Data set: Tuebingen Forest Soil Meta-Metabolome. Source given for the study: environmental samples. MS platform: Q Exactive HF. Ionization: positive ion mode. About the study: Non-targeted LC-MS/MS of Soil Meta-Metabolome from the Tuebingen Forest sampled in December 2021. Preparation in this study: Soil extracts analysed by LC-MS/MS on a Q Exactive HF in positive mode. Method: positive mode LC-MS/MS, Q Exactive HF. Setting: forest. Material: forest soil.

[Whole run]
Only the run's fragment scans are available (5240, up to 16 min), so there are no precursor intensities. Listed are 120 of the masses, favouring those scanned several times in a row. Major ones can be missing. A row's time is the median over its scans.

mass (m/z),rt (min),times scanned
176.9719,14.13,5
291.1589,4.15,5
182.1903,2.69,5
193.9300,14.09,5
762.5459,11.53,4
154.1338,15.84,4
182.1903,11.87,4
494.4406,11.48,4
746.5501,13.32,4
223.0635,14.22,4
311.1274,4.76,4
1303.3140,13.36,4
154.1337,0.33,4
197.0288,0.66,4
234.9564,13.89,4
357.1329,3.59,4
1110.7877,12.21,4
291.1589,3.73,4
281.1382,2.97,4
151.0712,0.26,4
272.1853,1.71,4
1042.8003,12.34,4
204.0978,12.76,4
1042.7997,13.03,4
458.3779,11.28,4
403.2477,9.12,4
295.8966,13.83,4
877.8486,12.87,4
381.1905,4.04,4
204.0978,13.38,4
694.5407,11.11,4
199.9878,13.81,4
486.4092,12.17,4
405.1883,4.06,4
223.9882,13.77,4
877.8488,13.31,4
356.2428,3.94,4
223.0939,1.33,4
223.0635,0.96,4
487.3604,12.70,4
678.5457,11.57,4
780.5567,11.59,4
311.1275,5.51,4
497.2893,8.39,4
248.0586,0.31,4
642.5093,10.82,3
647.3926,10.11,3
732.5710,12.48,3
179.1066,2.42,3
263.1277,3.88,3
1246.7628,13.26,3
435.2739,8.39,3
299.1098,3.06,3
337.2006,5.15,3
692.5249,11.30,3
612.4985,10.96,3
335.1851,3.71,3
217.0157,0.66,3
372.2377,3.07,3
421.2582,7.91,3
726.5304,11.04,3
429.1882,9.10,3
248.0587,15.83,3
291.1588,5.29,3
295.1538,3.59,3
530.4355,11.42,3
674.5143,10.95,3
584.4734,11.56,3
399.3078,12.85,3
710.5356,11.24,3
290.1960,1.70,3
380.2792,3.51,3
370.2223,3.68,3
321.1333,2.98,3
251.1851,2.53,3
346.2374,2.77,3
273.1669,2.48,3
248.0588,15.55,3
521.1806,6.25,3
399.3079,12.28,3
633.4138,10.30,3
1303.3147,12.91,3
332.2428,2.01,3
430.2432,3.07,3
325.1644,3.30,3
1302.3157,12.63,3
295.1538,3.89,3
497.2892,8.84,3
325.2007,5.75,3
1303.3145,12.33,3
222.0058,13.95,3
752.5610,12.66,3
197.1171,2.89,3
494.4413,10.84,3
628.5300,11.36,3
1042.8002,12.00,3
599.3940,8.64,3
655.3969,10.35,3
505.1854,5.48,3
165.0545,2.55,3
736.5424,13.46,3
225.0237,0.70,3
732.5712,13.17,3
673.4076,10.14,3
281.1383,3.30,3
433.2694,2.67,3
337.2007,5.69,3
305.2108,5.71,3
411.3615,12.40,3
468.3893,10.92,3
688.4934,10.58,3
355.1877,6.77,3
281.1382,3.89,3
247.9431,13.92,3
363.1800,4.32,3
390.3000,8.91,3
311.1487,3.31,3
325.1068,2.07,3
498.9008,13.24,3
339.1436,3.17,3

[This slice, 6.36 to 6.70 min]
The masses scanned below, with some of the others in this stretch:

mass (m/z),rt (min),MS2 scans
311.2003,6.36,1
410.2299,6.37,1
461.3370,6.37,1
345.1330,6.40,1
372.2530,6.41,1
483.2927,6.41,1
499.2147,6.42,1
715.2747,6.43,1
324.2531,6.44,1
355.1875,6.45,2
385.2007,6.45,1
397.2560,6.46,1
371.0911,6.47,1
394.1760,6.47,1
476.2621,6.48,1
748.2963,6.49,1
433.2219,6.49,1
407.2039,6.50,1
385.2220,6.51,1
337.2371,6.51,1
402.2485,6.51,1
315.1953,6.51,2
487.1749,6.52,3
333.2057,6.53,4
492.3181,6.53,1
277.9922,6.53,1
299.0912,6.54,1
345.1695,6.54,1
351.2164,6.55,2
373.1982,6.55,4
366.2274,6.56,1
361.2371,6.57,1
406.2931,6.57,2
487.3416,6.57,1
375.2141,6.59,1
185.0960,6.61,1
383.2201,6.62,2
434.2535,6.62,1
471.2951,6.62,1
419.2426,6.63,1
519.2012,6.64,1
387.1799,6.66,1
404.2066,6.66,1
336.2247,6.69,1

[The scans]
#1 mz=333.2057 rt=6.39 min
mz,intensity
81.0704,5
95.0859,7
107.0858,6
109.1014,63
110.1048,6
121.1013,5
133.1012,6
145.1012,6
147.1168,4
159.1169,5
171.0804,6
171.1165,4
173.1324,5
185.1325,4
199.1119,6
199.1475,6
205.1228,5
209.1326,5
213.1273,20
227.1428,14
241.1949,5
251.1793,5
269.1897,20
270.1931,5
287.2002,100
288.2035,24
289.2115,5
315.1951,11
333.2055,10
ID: Ion C20H29O4+, likely [M+H]+ of C20H28O4; structure open. Estimated probability 0.93.
Peak formulas, by exact mass: 333.2055 precursor | 315.1951 C20H27O3+ (loss of H2O) | 287.2002 C19H27O2+ (loss of CH2O2) | 269.1897 C19H25O+ (loss of CH2O2 + H2O) | 251.1793 C19H23+ | 241.1949 C18H25+ (loss of C2H4O4) | 227.1428 C16H19O+ | 213.1273 C15H17O+ | 205.1228 C13H17O2+ | 199.1475 C15H19+ | 199.1119 C14H15O+ | 185.1325 C14H17+ | 171.0804 C12H11O+ | 109.1014 C8H13+ | 107.0858 C8H11+ | 95.0859 C7H11+ | 81.0704 C6H9+

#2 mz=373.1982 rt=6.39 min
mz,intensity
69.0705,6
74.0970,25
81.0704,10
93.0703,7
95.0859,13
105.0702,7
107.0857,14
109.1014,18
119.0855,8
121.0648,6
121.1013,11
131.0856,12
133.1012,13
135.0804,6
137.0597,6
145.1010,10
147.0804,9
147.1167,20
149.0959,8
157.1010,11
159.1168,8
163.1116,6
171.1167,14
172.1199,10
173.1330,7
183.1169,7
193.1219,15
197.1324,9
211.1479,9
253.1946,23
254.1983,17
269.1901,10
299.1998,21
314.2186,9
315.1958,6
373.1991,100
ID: Ion C20H30NaO5+, likely [M+Na]+ of C20H30O5; structure open. Estimated probability 0.93. Likely class: Prenol lipids.
Peak formulas, by exact mass: 373.1991 precursor | 315.1958 C20H27O3+ | 269.1901 C19H25O+ | 253.1946 C19H25+ | 211.1479 C16H19+ | 197.1324 C15H17+ | 193.1219 C12H17O2+ | 183.1169 C14H15+ | 163.1116 C11H15O+ | 137.0597 C8H9O2+ | 135.0804 C9H11O+ | 121.0648 C8H9O+ | 119.0855 C9H11+ | 109.1014 C8H13+ | 107.0857 C8H11+ | 105.0702 C8H9+ | 95.0859 C7H11+ | 93.0703 C7H9+ | 81.0704 C6H9+ | 69.0705 C5H9+

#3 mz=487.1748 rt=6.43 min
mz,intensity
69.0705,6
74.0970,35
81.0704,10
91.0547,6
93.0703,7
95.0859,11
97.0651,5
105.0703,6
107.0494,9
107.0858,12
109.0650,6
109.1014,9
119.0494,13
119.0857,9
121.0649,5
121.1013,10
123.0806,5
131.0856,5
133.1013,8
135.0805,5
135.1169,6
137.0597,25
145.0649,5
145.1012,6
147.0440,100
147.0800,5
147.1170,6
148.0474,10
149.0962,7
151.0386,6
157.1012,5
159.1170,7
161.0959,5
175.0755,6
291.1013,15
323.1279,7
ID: Ion C29H27O7+, likely [M+H]+ of C29H26O7; structure open. Estimated probability 0.80.
Peak formulas, by exact mass: 323.1279 C20H19O4+ | 291.1013 C19H15O3+ | 175.0755 C11H11O2+ | 161.0959 C11H13O+ | 151.0386 C8H7O3+ | 147.0440 C9H7O2+ | 145.0649 C10H9O+ | 137.0597 C8H9O2+ | 135.0805 C9H11O+ | 123.0806 C8H11O+ | 121.0649 C8H9O+ | 119.0857 C9H11+ | 119.0494 C8H7O+ | 109.1014 C8H13+ | 109.0650 C7H9O+ | 107.0858 C8H11+ | 107.0494 C7H7O+ | 105.0703 C8H9+ | 97.0651 C6H9O+ | 95.0859 C7H11+ | 93.0703 C7H9+ | 91.0547 C7H7+ | 81.0704 C6H9+ | 69.0705 C5H9+

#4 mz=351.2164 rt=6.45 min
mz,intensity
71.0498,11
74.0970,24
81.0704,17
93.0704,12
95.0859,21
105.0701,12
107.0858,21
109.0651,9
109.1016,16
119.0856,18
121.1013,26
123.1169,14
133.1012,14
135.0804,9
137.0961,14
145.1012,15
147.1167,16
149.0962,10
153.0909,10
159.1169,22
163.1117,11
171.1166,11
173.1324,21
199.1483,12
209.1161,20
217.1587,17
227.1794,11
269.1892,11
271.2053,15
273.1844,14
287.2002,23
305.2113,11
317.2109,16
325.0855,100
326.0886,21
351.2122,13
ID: Ion C20H31O5+, likely [M+H]+ of C20H30O5; structure open. Estimated probability 0.77.
Peak formulas, by exact mass: 305.2113 C19H29O3+ (loss of CH2O2) | 287.2002 C19H27O2+ (loss of CH2O2 + H2O) | 273.1844 C18H25O2+ (loss of C2H6O3) | 271.2053 C19H27O+ (loss of CH4O4) | 227.1794 C17H23+ | 217.1587 C15H21O+ | 199.1483 C15H19+ | 163.1117 C11H15O+ | 153.0909 C9H13O2+ | 137.0961 C9H13O+ | 135.0804 C9H11O+ | 123.1169 C9H15+ | 119.0856 C9H11+ | 109.1016 C8H13+ | 109.0651 C7H9O+ | 107.0858 C8H11+ | 105.0701 C8H9+ | 95.0859 C7H11+ | 93.0704 C7H9+ | 81.0704 C6H9+ | 71.0498 C4H7O+

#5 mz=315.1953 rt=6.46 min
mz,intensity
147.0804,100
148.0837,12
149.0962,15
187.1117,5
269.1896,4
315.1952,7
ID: Ion formula C20H27O3+; adduct and structure open. Estimated probability 1.00.
Peak formulas, by exact mass: 315.1952 precursor | 269.1896 C19H25O+ (loss of CH2O2) | 187.1117 C13H15O+

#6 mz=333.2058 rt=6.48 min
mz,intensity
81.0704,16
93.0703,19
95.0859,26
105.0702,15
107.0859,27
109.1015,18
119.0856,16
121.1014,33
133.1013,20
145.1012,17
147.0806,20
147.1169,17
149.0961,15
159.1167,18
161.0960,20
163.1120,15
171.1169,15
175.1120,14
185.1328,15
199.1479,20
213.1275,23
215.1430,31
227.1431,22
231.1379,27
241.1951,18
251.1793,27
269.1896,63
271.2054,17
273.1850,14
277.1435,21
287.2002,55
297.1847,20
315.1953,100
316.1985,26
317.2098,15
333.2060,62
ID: Ion formula C20H29O4+; adduct and structure open. Estimated probability 1.00.
Peak formulas, by exact mass: 333.2060 precursor | 315.1953 C20H27O3+ (loss of H2O) | 297.1847 C20H25O2+ (loss of 2 H2O) | 287.2002 C19H27O2+ (loss of CH2O2) | 277.1435 C16H21O4+ (loss of C4H8) | 273.1850 C18H25O2+ (loss of C2H4O2) | 271.2054 C19H27O+ (loss of CH2O3) | 269.1896 C19H25O+ (loss of CH2O2 + H2O) | 251.1793 C19H23+ | 241.1951 C18H25+ (loss of C2H4O4) | 231.1379 C15H19O2+ | 227.1431 C16H19O+ | 215.1430 C15H19O+ | 213.1275 C15H17O+ | 199.1479 C15H19+ | 185.1328 C14H17+ | 175.1120 C12H15O+ | 163.1120 C11H15O+ | 161.0960 C11H13O+ | 119.0856 C9H11+ | 109.1015 C8H13+ | 107.0859 C8H11+ | 105.0702 C8H9+ | 95.0859 C7H11+ | 93.0703 C7H9+ | 81.0704 C6H9+

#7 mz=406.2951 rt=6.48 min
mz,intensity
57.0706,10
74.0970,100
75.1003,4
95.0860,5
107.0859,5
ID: Ion formula probably C24H40NO4+. Estimated probability 0.61.
Peak formulas, by exact mass: 107.0859 C8H11+ | 95.0860 C7H11+ | 74.0970 C4H12N+ | 57.0706 C4H9+

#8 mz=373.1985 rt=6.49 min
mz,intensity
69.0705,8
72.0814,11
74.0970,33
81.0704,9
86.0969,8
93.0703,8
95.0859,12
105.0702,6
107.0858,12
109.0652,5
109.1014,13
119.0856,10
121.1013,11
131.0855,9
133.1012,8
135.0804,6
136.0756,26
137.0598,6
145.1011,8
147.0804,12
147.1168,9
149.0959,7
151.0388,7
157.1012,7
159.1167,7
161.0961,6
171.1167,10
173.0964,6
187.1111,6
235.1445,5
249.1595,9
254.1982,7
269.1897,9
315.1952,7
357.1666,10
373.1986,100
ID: Fragments with one fitting formula: 151.0388 C8H7O3+, 137.0598 C8H9O2+, 136.0756 C8H10NO+, 135.0804 C9H11O+, 119.0856 C9H11+, 109.1014 C8H13+, 109.0652 C7H9O+, 107.0858 C8H11+, 105.0702 C8H9+, 95.0859 C7H11+, 93.0703 C7H9+, 86.0969 C5H12N+, 81.0704 C6H9+. Often a marker: 136.0756 (tyrosine immonium), 86.0969 (leucine or isoleucine immonium); isomers are possible. No formula scored well. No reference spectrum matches.

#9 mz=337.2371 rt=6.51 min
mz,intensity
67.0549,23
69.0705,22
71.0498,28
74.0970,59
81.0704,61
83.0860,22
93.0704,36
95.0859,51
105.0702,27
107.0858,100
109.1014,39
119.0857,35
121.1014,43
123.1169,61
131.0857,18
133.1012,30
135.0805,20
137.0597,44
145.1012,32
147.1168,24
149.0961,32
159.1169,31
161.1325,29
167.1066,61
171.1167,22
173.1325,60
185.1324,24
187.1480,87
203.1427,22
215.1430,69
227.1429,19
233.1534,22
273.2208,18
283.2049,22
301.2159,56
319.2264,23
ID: Ion C20H33O4+, likely [M+H]+ of C20H32O4; structure open. Estimated probability 0.88.
Peak formulas, by exact mass: 319.2264 C20H31O3+ (loss of H2O) | 301.2159 C20H29O2+ (loss of 2 H2O) | 273.2208 C19H29O+ (loss of CH2O2 + H2O) | 233.1534 C15H21O2+ | 203.1427 C14H19O+ | 187.1480 C14H19+ | 185.1324 C14H17+ | 167.1066 C10H15O2+ | 161.1325 C12H17+ | 137.0597 C8H9O2+ | 135.0805 C9H11O+ | 123.1169 C9H15+ | 119.0857 C9H11+ | 109.1014 C8H13+ | 107.0858 C8H11+ | 105.0702 C8H9+ | 95.0859 C7H11+ | 93.0704 C7H9+ | 83.0860 C6H11+ | 81.0704 C6H9+ | 71.0498 C4H7O+ | 69.0705 C5H9+ | 67.0549 C5H7+

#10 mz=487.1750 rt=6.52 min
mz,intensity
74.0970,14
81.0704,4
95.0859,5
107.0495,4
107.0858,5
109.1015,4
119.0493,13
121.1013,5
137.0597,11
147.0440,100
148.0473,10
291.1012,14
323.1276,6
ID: Ion C29H27O7+, likely [M+H]+ of C29H26O7; structure open. Estimated probability 0.82.
Peak formulas, by exact mass: 323.1276 C20H19O4+ | 291.1012 C19H15O3+ | 147.0440 C9H7O2+ | 137.0597 C8H9O2+ | 119.0493 C8H7O+ | 109.1015 C8H13+ | 107.0858 C8H11+ | 107.0495 C7H7O+ | 95.0859 C7H11+ | 81.0704 C6H9+

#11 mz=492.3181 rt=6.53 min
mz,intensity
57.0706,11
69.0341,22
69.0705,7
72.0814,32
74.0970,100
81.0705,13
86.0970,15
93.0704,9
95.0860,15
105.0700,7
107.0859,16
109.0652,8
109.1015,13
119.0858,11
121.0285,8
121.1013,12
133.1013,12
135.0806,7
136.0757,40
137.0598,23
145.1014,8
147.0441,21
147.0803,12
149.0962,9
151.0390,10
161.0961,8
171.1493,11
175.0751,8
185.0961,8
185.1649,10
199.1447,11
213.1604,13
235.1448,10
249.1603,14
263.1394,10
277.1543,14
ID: Fragments with one fitting formula: 171.1493 C9H19N2O+, 137.0598 C8H9O2+, 136.0757 C8H10NO+, 135.0806 C9H11O+, 119.0858 C9H11+, 109.1015 C8H13+, 109.0652 C7H9O+, 107.0859 C8H11+, 105.0700 C8H9+, 95.0860 C7H11+, 93.0704 C7H9+. Often a marker: 136.0757 (tyrosine immonium); isomers are possible. No formula scored well. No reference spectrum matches.

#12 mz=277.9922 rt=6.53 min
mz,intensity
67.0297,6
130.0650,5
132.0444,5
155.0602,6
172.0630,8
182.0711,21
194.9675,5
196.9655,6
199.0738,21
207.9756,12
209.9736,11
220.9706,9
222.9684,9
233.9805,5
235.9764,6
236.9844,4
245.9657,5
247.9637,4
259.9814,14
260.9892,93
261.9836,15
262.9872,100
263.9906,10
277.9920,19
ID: Ion C11H9BrN3O+, likely [M+H]+ of C11H8BrN3O; structure open. Estimated probability 0.94.
Peak formulas, by exact mass: 277.9920 precursor | 260.9892 C11H8BrN3+• | 259.9814 C11H7BrN3+ (loss of H2O) | 245.9657 C10H5BrN3+ (loss of CH4O) | 220.9706 C9H6BrN2+ (loss of C2H3NO) | 207.9756 C9H7BrN+ (loss of C2H2N2O) | 199.0738 C11H9N3O+• | 182.0711 C11H8N3+ (loss of HBrO) | 155.0602 C10H7N2+ | 132.0444 C8H6NO+ | 130.0650 C9H8N+ | 67.0297 C3H3N2+

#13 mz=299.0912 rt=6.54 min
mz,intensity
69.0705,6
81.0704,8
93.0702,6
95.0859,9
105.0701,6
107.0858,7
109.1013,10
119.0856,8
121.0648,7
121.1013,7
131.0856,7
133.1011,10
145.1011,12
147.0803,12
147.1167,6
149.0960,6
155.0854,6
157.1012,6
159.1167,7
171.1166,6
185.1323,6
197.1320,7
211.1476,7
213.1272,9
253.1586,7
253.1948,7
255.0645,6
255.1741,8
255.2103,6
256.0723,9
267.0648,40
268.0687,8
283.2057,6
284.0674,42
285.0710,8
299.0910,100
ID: Ion C17H15O5+, likely [M+H]+ of C17H14O5; structure open.

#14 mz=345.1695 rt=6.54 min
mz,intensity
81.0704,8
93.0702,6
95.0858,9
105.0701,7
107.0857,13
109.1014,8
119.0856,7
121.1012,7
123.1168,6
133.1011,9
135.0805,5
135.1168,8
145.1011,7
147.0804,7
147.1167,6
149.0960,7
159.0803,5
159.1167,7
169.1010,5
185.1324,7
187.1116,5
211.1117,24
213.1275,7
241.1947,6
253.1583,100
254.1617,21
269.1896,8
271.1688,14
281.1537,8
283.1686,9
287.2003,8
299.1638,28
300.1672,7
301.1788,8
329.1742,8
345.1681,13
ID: Ion formula C20H25O5+; adduct and structure open. Estimated probability 0.99.
Peak formulas, by exact mass: 345.1681 precursor | 299.1638 C19H23O3+ (loss of CH2O2) | 283.1686 C19H23O2+ (loss of CH2O3) | 281.1537 C19H21O2+ (loss of CH2O2 + H2O) | 271.1688 C18H23O2+ (loss of C2H2O3) | 253.1583 C18H21O+ (loss of C2H4O4) | 213.1275 C15H17O+ | 211.1117 C15H15O+ | 187.1116 C13H15O+ | 185.1324 C14H17+ | 169.1010 C13H13+ | 159.0803 C11H11O+ | 135.0805 C9H11O+ | 123.1168 C9H15+ | 119.0856 C9H11+ | 109.1014 C8H13+ | 107.0857 C8H11+ | 105.0701 C8H9+ | 95.0858 C7H11+ | 93.0702 C7H9+ | 81.0704 C6H9+

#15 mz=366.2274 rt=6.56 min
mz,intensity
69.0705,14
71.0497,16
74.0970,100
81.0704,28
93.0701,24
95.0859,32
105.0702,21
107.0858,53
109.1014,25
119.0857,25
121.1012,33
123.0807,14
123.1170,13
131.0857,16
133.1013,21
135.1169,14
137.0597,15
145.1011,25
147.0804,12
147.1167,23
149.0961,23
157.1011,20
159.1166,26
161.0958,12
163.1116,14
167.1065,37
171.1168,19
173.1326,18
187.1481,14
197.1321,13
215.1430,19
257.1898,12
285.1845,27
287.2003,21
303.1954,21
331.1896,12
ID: Ion formula C20H32NO5+; adduct and structure open. Estimated probability 1.00.
Peak formulas, by exact mass: 303.1954 C19H27O3+ (loss of CH5NO2) | 287.2003 C19H27O2+ (loss of CH5NO3) | 285.1845 C19H25O2+ | 257.1898 C18H25O+ | 215.1430 C15H19O+ | 197.1321 C15H17+ | 187.1481 C14H19+ | 167.1065 C10H15O2+ | 163.1116 C11H15O+ | 161.0958 C11H13O+ | 137.0597 C8H9O2+ | 123.1170 C9H15+ | 123.0807 C8H11O+ | 119.0857 C9H11+ | 109.1014 C8H13+ | 107.0858 C8H11+ | 105.0702 C8H9+ | 95.0859 C7H11+ | 93.0701 C7H9+ | 81.0704 C6H9+ | 71.0497 C4H7O+ | 69.0705 C5H9+

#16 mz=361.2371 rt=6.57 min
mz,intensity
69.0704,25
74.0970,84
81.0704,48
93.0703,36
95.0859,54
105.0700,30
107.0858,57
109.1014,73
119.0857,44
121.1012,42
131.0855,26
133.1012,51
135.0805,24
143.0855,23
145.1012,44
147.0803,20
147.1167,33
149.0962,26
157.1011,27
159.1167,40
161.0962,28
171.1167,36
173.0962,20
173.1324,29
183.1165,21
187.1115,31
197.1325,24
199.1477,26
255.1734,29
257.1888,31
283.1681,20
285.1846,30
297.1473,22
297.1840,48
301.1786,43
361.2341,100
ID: Fragments with one fitting formula: 143.0855 C11H11+, 135.0805 C9H11O+, 119.0857 C9H11+, 109.1014 C8H13+, 107.0858 C8H11+, 105.0700 C8H9+, 95.0859 C7H11+, 93.0703 C7H9+, 81.0704 C6H9+, 74.0970 C4H12N+. No formula scored well. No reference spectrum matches.

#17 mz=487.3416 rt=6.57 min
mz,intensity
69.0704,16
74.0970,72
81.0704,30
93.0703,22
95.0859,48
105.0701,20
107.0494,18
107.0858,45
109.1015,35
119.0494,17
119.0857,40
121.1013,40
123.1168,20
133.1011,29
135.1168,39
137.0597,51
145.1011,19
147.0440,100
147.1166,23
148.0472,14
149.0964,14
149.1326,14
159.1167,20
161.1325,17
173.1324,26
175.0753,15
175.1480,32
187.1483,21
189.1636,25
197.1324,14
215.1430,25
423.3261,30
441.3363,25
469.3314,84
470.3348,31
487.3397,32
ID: Ion C30H47O5+, likely [M+H]+ of C30H46O5; structure open. Estimated probability 0.98.
Peak formulas, by exact mass: 487.3397 precursor | 469.3314 C30H45O4+ (loss of H2O) | 441.3363 C29H45O3+ (loss of CH2O2) | 423.3261 C29H43O2+ (loss of CH2O2 + H2O) | 215.1430 C15H19O+ | 197.1324 C15H17+ | 189.1636 C14H21+ | 187.1483 C14H19+ | 175.1480 C13H19+ | 175.0753 C11H11O2+ | 161.1325 C12H17+ | 149.1326 C11H17+ | 147.0440 C9H7O2+ | 137.0597 C8H9O2+ | 123.1168 C9H15+ | 119.0857 C9H11+ | 119.0494 C8H7O+ | 109.1015 C8H13+ | 107.0858 C8H11+ | 107.0494 C7H7O+ | 105.0701 C8H9+ | 95.0859 C7H11+ | 93.0703 C7H9+ | 81.0704 C6H9+ | 69.0704 C5H9+

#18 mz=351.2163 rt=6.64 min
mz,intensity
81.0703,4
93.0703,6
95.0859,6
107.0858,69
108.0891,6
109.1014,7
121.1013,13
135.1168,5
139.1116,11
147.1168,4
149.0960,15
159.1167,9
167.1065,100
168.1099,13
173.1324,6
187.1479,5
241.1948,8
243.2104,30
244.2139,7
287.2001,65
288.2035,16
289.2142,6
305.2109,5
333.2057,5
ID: Ion C20H31O5+, likely [M+H]+ of C20H30O5; structure open. Estimated probability 0.95.
Peak formulas, by exact mass: 333.2057 C20H29O4+ (loss of H2O) | 305.2109 C19H29O3+ (loss of CH2O2) | 287.2001 C19H27O2+ (loss of CH2O2 + H2O) | 243.2104 C18H27+ | 241.1948 C18H25+ | 187.1479 C14H19+ | 167.1065 C10H15O2+ | 139.1116 C9H15O+ | 109.1014 C8H13+ | 107.0858 C8H11+ | 95.0859 C7H11+ | 93.0703 C7H9+ | 81.0703 C6H9+

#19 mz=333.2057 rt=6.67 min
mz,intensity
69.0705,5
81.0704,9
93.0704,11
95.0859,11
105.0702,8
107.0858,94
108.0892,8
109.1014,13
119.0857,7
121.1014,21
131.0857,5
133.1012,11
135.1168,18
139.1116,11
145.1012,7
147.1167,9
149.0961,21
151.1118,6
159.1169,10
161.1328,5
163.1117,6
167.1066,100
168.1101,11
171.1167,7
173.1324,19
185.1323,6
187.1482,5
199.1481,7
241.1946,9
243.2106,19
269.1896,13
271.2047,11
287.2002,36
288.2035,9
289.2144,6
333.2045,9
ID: Ion formula C20H29O4+; adduct and structure open. Estimated probability 1.00.
Peak formulas, by exact mass: 333.2045 precursor | 287.2002 C19H27O2+ (loss of CH2O2) | 269.1896 C19H25O+ (loss of CH2O2 + H2O) | 243.2106 C18H27+ (loss of C2H2O4) | 241.1946 C18H25+ (loss of C2H4O4) | 199.1481 C15H19+ | 187.1482 C14H19+ | 185.1323 C14H17+ | 167.1066 C10H15O2+ | 163.1117 C11H15O+ | 161.1328 C12H17+ | 151.1118 C10H15O+ | 139.1116 C9H15O+ | 119.0857 C9H11+ | 109.1014 C8H13+ | 107.0858 C8H11+ | 105.0702 C8H9+ | 95.0859 C7H11+ | 93.0704 C7H9+ | 81.0704 C6H9+ | 69.0705 C5H9+

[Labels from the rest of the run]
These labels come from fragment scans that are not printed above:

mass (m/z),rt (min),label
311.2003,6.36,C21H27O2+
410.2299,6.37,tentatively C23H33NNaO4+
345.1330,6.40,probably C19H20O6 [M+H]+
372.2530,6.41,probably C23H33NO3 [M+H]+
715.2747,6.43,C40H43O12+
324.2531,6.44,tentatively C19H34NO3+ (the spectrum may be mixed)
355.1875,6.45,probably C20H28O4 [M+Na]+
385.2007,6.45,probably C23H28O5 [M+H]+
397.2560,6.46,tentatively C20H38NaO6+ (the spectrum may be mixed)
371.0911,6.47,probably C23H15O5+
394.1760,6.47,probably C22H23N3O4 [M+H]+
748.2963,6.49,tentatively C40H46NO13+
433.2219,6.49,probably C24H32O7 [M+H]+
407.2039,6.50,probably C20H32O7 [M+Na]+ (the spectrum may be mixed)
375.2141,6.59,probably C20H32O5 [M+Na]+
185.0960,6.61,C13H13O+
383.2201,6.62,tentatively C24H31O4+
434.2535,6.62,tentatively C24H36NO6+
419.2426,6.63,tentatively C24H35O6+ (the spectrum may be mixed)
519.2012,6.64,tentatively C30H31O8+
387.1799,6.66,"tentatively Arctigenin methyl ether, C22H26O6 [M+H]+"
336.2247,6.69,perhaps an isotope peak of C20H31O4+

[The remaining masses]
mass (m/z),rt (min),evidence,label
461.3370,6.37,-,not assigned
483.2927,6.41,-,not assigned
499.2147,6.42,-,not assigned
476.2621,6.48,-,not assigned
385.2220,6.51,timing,probably [M+H]+ of the molecule that gives 407.2039 (C20H32O7)
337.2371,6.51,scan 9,probably C20H32O4 [M+H]+
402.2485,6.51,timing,probably [M+NH4]+ of the molecule that gives 407.2039 (C20H32O7)
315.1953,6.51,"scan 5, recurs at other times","C20H27O3+ (perhaps background, or a peak's tail)"
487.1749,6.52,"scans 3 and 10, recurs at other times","probably C29H26O7 [M+H]+ (perhaps background, or a peak's tail)"
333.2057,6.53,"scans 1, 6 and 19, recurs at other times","probably C20H28O4 [M+H]+ (perhaps background, or a peak's tail)"
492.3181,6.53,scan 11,not assigned
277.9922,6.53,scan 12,probably C11H8BrN3O [M+H]+
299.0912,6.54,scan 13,probably C17H14O5 [M+H]+
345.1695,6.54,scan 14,C20H25O5+
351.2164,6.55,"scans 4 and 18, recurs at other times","probably C20H30O5 [M+H]+ (perhaps background, or a peak's tail)"
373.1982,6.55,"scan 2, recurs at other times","probably C20H30O5 [M+Na]+ (perhaps background, or a peak's tail)"
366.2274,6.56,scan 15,C20H32NO5+
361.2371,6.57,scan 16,not assigned
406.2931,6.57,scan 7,tentatively C24H40NO4+
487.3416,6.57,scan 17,probably C30H46O5 [M+H]+
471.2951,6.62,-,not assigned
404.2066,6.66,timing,probably [M+NH4]+ of the molecule that gives 387.1799 (tentatively Arctigenin methyl ether)

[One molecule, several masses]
- At 6.50 min, 3 masses probably come from one molecule, C20H32O7: 407.2039 [M+Na]+, 385.2220 [M+H]+ and 402.2485 [M+NH4]+.
- At 6.66 min, 2 masses probably come from one molecule, tentatively Arctigenin methyl ether (C22H26O6): 387.1799 [M+H]+ and 404.2066 [M+NH4]+.